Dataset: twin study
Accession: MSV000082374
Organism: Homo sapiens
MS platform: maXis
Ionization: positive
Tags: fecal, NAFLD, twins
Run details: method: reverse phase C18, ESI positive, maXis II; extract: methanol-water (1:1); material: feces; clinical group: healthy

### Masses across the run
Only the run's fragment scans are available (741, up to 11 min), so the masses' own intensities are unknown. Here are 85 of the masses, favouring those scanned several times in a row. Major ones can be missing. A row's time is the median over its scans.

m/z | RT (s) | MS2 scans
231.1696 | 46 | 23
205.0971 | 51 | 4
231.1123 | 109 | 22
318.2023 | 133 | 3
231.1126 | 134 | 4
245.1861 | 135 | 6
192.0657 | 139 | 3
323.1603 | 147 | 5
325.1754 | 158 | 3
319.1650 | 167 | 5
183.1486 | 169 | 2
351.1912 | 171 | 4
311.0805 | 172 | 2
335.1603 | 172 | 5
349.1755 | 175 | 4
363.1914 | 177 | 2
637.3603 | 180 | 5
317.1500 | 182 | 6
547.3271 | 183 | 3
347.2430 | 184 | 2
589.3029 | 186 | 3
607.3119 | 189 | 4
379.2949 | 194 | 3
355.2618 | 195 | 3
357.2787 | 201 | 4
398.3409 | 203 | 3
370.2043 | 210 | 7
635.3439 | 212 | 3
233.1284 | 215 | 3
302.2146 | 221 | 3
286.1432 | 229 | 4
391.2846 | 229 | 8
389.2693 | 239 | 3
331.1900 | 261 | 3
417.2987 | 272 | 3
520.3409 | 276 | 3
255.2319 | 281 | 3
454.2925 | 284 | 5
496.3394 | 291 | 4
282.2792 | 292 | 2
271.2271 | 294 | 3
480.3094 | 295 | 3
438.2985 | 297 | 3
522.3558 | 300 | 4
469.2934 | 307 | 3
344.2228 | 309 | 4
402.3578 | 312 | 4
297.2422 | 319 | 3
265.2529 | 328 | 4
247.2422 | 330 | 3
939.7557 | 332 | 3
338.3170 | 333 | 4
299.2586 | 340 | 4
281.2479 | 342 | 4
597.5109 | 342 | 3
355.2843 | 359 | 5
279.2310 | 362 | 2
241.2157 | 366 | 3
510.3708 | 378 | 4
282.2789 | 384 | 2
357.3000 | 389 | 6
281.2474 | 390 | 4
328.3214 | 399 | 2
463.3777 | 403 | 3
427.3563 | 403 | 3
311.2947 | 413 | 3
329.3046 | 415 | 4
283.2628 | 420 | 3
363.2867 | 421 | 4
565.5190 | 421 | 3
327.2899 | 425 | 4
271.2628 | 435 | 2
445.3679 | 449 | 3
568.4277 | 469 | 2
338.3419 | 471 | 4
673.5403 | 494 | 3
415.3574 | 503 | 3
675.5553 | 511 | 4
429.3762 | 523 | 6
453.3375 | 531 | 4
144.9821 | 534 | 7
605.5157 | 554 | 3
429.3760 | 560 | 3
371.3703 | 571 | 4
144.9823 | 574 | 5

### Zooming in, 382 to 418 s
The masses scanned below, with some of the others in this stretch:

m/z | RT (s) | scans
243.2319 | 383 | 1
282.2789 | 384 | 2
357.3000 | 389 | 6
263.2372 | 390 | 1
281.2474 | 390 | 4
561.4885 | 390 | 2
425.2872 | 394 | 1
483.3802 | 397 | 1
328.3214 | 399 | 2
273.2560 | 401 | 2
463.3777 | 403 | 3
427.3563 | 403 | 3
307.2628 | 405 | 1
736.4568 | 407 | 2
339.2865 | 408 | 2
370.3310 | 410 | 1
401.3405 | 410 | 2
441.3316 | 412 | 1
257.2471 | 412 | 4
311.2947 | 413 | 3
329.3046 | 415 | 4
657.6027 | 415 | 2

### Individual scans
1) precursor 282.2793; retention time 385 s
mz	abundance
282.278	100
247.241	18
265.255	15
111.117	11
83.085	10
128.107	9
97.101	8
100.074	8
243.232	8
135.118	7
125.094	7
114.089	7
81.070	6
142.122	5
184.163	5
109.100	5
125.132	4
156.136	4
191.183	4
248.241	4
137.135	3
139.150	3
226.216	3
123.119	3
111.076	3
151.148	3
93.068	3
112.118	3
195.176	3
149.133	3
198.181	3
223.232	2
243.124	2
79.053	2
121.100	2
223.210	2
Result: Probably FA 18:1 amide, C18H35NO, as [M+H]+.

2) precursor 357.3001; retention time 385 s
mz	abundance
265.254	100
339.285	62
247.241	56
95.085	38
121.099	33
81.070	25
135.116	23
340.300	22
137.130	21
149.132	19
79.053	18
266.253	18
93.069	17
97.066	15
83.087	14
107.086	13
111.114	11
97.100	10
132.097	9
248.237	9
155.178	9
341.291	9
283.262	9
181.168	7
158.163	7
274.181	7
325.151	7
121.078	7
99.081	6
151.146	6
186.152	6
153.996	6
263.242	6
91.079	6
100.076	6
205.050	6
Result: The ion is C21H41O4+. This scan alone may not settle the call.

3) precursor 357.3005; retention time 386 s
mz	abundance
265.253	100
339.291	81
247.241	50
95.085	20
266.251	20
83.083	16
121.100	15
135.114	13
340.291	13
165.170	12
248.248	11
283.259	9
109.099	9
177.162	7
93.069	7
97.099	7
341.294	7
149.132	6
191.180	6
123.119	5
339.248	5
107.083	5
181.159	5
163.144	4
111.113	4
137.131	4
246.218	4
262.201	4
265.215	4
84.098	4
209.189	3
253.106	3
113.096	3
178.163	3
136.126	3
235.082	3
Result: The ion is C21H41O4+. This scan alone may not settle the call.
Annotated peaks: 93.069 C7H9+; 95.085 C7H11+; 121.100 C9H13+; 137.131 C10H17+; 149.132 C11H17+; 181.159 C12H21O+; 191.180 C14H23+; 247.241 C18H31+; 265.253 C18H33O+

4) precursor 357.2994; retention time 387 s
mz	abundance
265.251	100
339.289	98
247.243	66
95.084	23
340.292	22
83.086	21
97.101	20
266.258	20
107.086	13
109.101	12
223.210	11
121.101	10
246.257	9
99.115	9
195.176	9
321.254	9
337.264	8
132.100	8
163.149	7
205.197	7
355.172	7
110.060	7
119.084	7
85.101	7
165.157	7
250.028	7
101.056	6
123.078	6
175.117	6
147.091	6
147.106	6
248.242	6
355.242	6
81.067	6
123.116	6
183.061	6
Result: The ion is C21H41O4+. This scan alone may not settle the call.
Annotated peaks: 83.086 C6H11+; 85.101 C6H13+; 97.101 C7H13+; 107.086 C8H11+; 109.101 C8H13+; 119.084 C9H11+; 121.101 C9H13+; 123.116 C9H15+; 265.251 C18H33O+; 339.289 C21H39O3+

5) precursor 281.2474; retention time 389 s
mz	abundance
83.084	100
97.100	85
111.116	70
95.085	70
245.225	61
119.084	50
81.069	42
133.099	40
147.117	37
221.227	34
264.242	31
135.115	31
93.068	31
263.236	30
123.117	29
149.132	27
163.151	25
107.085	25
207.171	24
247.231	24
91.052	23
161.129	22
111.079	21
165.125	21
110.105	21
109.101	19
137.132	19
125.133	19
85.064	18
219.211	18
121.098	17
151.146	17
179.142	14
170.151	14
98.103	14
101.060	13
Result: The ion is C18H33O2+.

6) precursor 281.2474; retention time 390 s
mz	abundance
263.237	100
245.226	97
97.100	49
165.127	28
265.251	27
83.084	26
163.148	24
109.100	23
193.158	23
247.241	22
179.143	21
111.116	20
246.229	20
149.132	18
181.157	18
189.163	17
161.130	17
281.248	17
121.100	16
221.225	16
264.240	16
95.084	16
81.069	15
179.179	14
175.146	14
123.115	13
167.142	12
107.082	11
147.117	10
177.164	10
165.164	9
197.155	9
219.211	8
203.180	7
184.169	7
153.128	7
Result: Likely formula C18H32O2 ([M+H]+, ion C18H33O2+). Class: Fatty Acyls.
Annotated peaks: 97.100 C7H13+; 109.100 C8H13+; 111.116 C8H15+; 121.100 C9H13+; 147.117 C11H15+; 149.132 C11H17+; 153.128 C10H17O+; 163.148 C12H19+; 165.127 C11H17O+; 167.142 C11H19O+; 177.164 C13H21+; 179.143 C12H19O+; 179.179 C13H23+; 193.158 C13H21O+; 203.180 C15H23+; 219.211 C16H27+; 221.225 C16H29+; 245.226 C18H29+; 263.237 C18H31O+; 281.248 C18H33O2+ (precursor)

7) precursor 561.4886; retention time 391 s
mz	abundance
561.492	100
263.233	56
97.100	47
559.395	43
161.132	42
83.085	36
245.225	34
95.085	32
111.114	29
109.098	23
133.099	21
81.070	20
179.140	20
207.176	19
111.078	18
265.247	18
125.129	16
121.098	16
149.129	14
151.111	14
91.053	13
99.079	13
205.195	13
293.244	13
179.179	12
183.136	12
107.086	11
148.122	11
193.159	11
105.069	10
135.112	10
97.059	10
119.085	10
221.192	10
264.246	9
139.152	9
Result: Comes out with scan 6, and the two masses fit one molecule, C18H32O2, as [M+H]+ there and [2M+H]+ here. Going by this scan only: Fragments with one fitting formula: 161.132 C12H17+, 135.112 C5H15N2O2+, 119.085 C9H11+, 105.069 C8H9+, 97.100 C7H13+, 95.085 C7H11+, 91.053 C7H7+, 83.085 C6H11+, 81.070 C6H9+. No confident formula. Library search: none.

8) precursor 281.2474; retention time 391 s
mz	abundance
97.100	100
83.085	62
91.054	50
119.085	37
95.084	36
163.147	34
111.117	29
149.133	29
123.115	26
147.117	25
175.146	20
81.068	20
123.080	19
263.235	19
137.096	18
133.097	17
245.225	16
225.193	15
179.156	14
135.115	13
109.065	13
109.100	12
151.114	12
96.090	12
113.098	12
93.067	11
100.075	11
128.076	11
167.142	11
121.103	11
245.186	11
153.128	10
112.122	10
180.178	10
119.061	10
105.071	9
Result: The ion is C18H33O2+. Class: Fatty Acyls.
Annotated peaks: 83.085 C6H11+; 91.054 C7H7+; 95.084 C7H11+; 97.100 C7H13+; 109.065 C7H9O+; 109.100 C8H13+; 111.117 C8H15+; 119.085 C9H11+; 123.080 C8H11O+; 137.096 C9H13O+; 147.117 C11H15+; 149.133 C11H17+; 153.128 C10H17O+; 163.147 C12H19+; 167.142 C11H19O+; 245.225 C18H29+; 263.235 C18H31O+

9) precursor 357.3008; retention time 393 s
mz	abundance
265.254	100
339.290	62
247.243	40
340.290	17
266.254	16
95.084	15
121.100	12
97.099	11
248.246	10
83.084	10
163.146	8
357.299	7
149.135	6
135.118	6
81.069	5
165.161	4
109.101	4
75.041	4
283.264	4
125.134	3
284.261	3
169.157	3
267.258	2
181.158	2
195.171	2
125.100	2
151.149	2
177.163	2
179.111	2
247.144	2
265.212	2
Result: The ion is C21H41O4+. This scan alone may not settle the call.

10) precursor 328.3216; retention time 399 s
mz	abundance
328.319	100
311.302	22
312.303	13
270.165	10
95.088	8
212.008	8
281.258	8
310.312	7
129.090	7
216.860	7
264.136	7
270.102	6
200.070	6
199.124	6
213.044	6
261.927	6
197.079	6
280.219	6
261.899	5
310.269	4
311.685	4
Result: Ion formula probably C20H42NO2+.

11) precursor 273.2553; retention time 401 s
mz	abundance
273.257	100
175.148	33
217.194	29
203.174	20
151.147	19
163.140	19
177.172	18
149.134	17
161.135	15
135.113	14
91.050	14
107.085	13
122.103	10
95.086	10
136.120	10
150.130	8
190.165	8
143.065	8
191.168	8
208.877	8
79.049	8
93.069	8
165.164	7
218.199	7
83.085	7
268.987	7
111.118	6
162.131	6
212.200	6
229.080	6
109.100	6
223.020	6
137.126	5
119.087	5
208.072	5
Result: Fragments with one fitting formula: 165.164 C12H21+, 109.100 C8H13+, 107.085 C8H11+, 95.086 C7H11+, 83.085 C6H11+. No confident formula. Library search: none.

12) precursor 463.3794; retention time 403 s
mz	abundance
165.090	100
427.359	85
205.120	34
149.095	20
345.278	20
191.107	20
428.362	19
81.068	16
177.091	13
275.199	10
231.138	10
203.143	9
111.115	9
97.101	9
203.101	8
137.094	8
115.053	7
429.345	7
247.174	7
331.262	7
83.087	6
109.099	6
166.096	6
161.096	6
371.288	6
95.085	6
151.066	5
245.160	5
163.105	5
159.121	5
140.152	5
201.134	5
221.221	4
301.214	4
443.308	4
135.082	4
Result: [M+H]+ of C29H50O4; a weak lead is Cc1c(C)c2c(c(C)c1O)CCC(C)(CCCC(C)CCCC(C)(O)CCCC(C)(C)O)O2 or something close to it. Class: Prenol lipids.
Annotated peaks: 95.085 C7H11+; 97.101 C7H13+; 149.095 C10H13O+; 161.096 C11H13O+; 165.090 C10H13O2+; 177.091 C11H13O2+; 191.107 C12H15O2+; 203.143 C14H19O+; 231.138 C15H19O2+; 275.199 C18H27O2+; 331.262 C22H35O2+; 345.278 C23H37O2+
Structure candidates for C29H50O4 [M+H]+, most likely first: Cc1c(C)c2c(c(C)c1O)CCC(C)(CCCC(C)CCCC(C)(O)CCCC(C)(C)O)O2 (0.37); CC1=C(C)C(=O)C(CCC(C)(O)CCCC(C)CCCC(C)CCCC(C)(C)O)=C(C)C1=O (0.10); Cc1c(C)c2c(c(C)c1O)CCC(C)(CCCC(C)CC(O)CC(C)CCCC(C)(C)O)O2 (0.09); Cc1c(C)c2c(c(C)c1O)CC(O)C(C)(CCCC(C)CCCC(C)CCCC(C)CO)O2 (in silico) (0.04); something else (0.40)

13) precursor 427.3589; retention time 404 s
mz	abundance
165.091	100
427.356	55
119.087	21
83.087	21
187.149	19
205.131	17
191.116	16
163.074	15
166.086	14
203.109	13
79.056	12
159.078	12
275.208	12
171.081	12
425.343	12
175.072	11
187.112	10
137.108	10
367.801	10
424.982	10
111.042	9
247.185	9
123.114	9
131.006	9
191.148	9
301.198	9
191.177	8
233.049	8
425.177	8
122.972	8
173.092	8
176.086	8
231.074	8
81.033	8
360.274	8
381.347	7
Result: Elutes with scan 12, and together they fit one molecule, C29H50O4, as [M+H]+ there and [M+H-2H2O]+ here. The ion is then C29H47O2+.

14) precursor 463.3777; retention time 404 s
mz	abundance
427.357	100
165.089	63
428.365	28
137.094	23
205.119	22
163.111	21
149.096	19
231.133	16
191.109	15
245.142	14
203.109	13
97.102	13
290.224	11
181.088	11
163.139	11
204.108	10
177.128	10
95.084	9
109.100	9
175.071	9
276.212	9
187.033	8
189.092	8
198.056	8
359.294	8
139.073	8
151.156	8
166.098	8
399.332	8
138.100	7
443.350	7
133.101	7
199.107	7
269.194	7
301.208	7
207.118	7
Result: Ion formula probably C29H51O4+.
Annotated peaks: 95.084 C7H11+; 97.102 C7H13+; 133.101 C10H13+; 149.096 C10H13O+; 163.111 C11H15O+; 165.089 C10H13O2+; 177.128 C12H17O+; 290.224 C19H30O2+•; 359.294 C24H39O2+; 427.357 C29H47O2+; 428.365 C29H48O2+•
Structure candidates for C29H50O4 [M+H]+, most likely first: CC1=C(C)C(=O)C(CCC(C)(O)CCCC(C)CCCC(C)CCCC(C)(C)O)=C(C)C1=O (0.10); CC1=C(C)C(=O)C(CCC(C)(O)CCCC(C)CCCC(C)CCCC(C)CO)=C(C)C1=O (0.06); something else (0.84)

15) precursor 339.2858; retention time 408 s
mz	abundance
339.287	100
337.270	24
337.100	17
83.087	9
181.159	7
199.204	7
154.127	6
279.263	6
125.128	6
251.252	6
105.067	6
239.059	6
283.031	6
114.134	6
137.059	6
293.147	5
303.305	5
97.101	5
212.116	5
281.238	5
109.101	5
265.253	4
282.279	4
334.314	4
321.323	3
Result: The ion is C19H40NaO3+. Another ion of the same compound would help confirm this.

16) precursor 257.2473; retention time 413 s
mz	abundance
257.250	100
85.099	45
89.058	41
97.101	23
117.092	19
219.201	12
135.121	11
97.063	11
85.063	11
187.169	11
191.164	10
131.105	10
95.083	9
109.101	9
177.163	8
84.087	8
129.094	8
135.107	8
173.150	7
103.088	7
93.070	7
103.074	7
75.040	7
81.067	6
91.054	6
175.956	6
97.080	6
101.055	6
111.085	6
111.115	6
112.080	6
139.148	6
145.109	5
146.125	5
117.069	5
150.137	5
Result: Fragments with one fitting formula: 139.148 C10H19+, 117.092 C6H13O2+, 97.101 C7H13+. No confident formula. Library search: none.

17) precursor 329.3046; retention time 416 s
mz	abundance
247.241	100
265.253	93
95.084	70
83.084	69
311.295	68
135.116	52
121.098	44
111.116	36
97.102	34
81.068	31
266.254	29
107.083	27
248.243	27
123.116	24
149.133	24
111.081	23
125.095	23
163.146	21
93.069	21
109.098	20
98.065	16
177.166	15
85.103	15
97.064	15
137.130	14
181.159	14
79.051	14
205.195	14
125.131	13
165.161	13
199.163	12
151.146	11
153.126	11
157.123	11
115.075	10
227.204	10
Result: The ion is C20H41O3+. Another ion of the same compound would help confirm this.

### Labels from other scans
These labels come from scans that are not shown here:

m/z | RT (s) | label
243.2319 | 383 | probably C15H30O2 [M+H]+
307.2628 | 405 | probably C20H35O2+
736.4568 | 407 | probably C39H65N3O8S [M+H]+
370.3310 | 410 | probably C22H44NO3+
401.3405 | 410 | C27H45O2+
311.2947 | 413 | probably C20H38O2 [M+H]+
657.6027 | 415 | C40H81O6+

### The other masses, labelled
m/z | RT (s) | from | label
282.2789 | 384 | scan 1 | likely FA 18:1 amide, C18H35NO [M+H]+, usually a lab contaminant
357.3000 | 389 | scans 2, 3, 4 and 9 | probably C21H41O4+
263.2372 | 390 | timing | probably [M+H-H2O]+ of the molecule that gives 281.2474 (C18H32O2)
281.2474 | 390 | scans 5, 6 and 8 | probably C18H32O2 [M+H]+
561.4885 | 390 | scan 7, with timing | probably [2M+H]+ of the molecule that gives 281.2474 (C18H32O2)
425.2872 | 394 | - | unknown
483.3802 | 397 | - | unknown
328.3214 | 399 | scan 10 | tentatively C20H42NO2+
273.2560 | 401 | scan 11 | unknown
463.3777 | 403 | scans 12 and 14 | tentatively Cc1c(C)c2c(c(C)c1O)CCC(C)(CCCC(C)CCCC(C)(O)CCCC(C)(C)O)O2 or an isomer, C29H50O4 [M+H]+
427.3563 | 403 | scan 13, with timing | probably [M+H-2H2O]+ of the molecule that gives 463.3777 (C29H50O4)
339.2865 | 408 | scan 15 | probably C19H40NaO3+
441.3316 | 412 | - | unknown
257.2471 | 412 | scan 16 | unknown
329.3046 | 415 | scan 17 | probably C20H41O3+

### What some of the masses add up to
- At 390 s, 3 masses probably come from one molecule, C18H32O2: 281.2474 [M+H]+, 263.2372 [M+H-H2O]+ and 561.4885 [2M+H]+.
- At 403 s, 2 masses probably come from one molecule, tentatively Cc1c(C)c2c(c(C)c1O)CCC(C)(CCCC(C)CCCC(C)(O)CCCC(C)(C)O)O2 or an isomer (C29H50O4): 463.3777 [M+H]+ and 427.3563 [M+H-2H2O]+.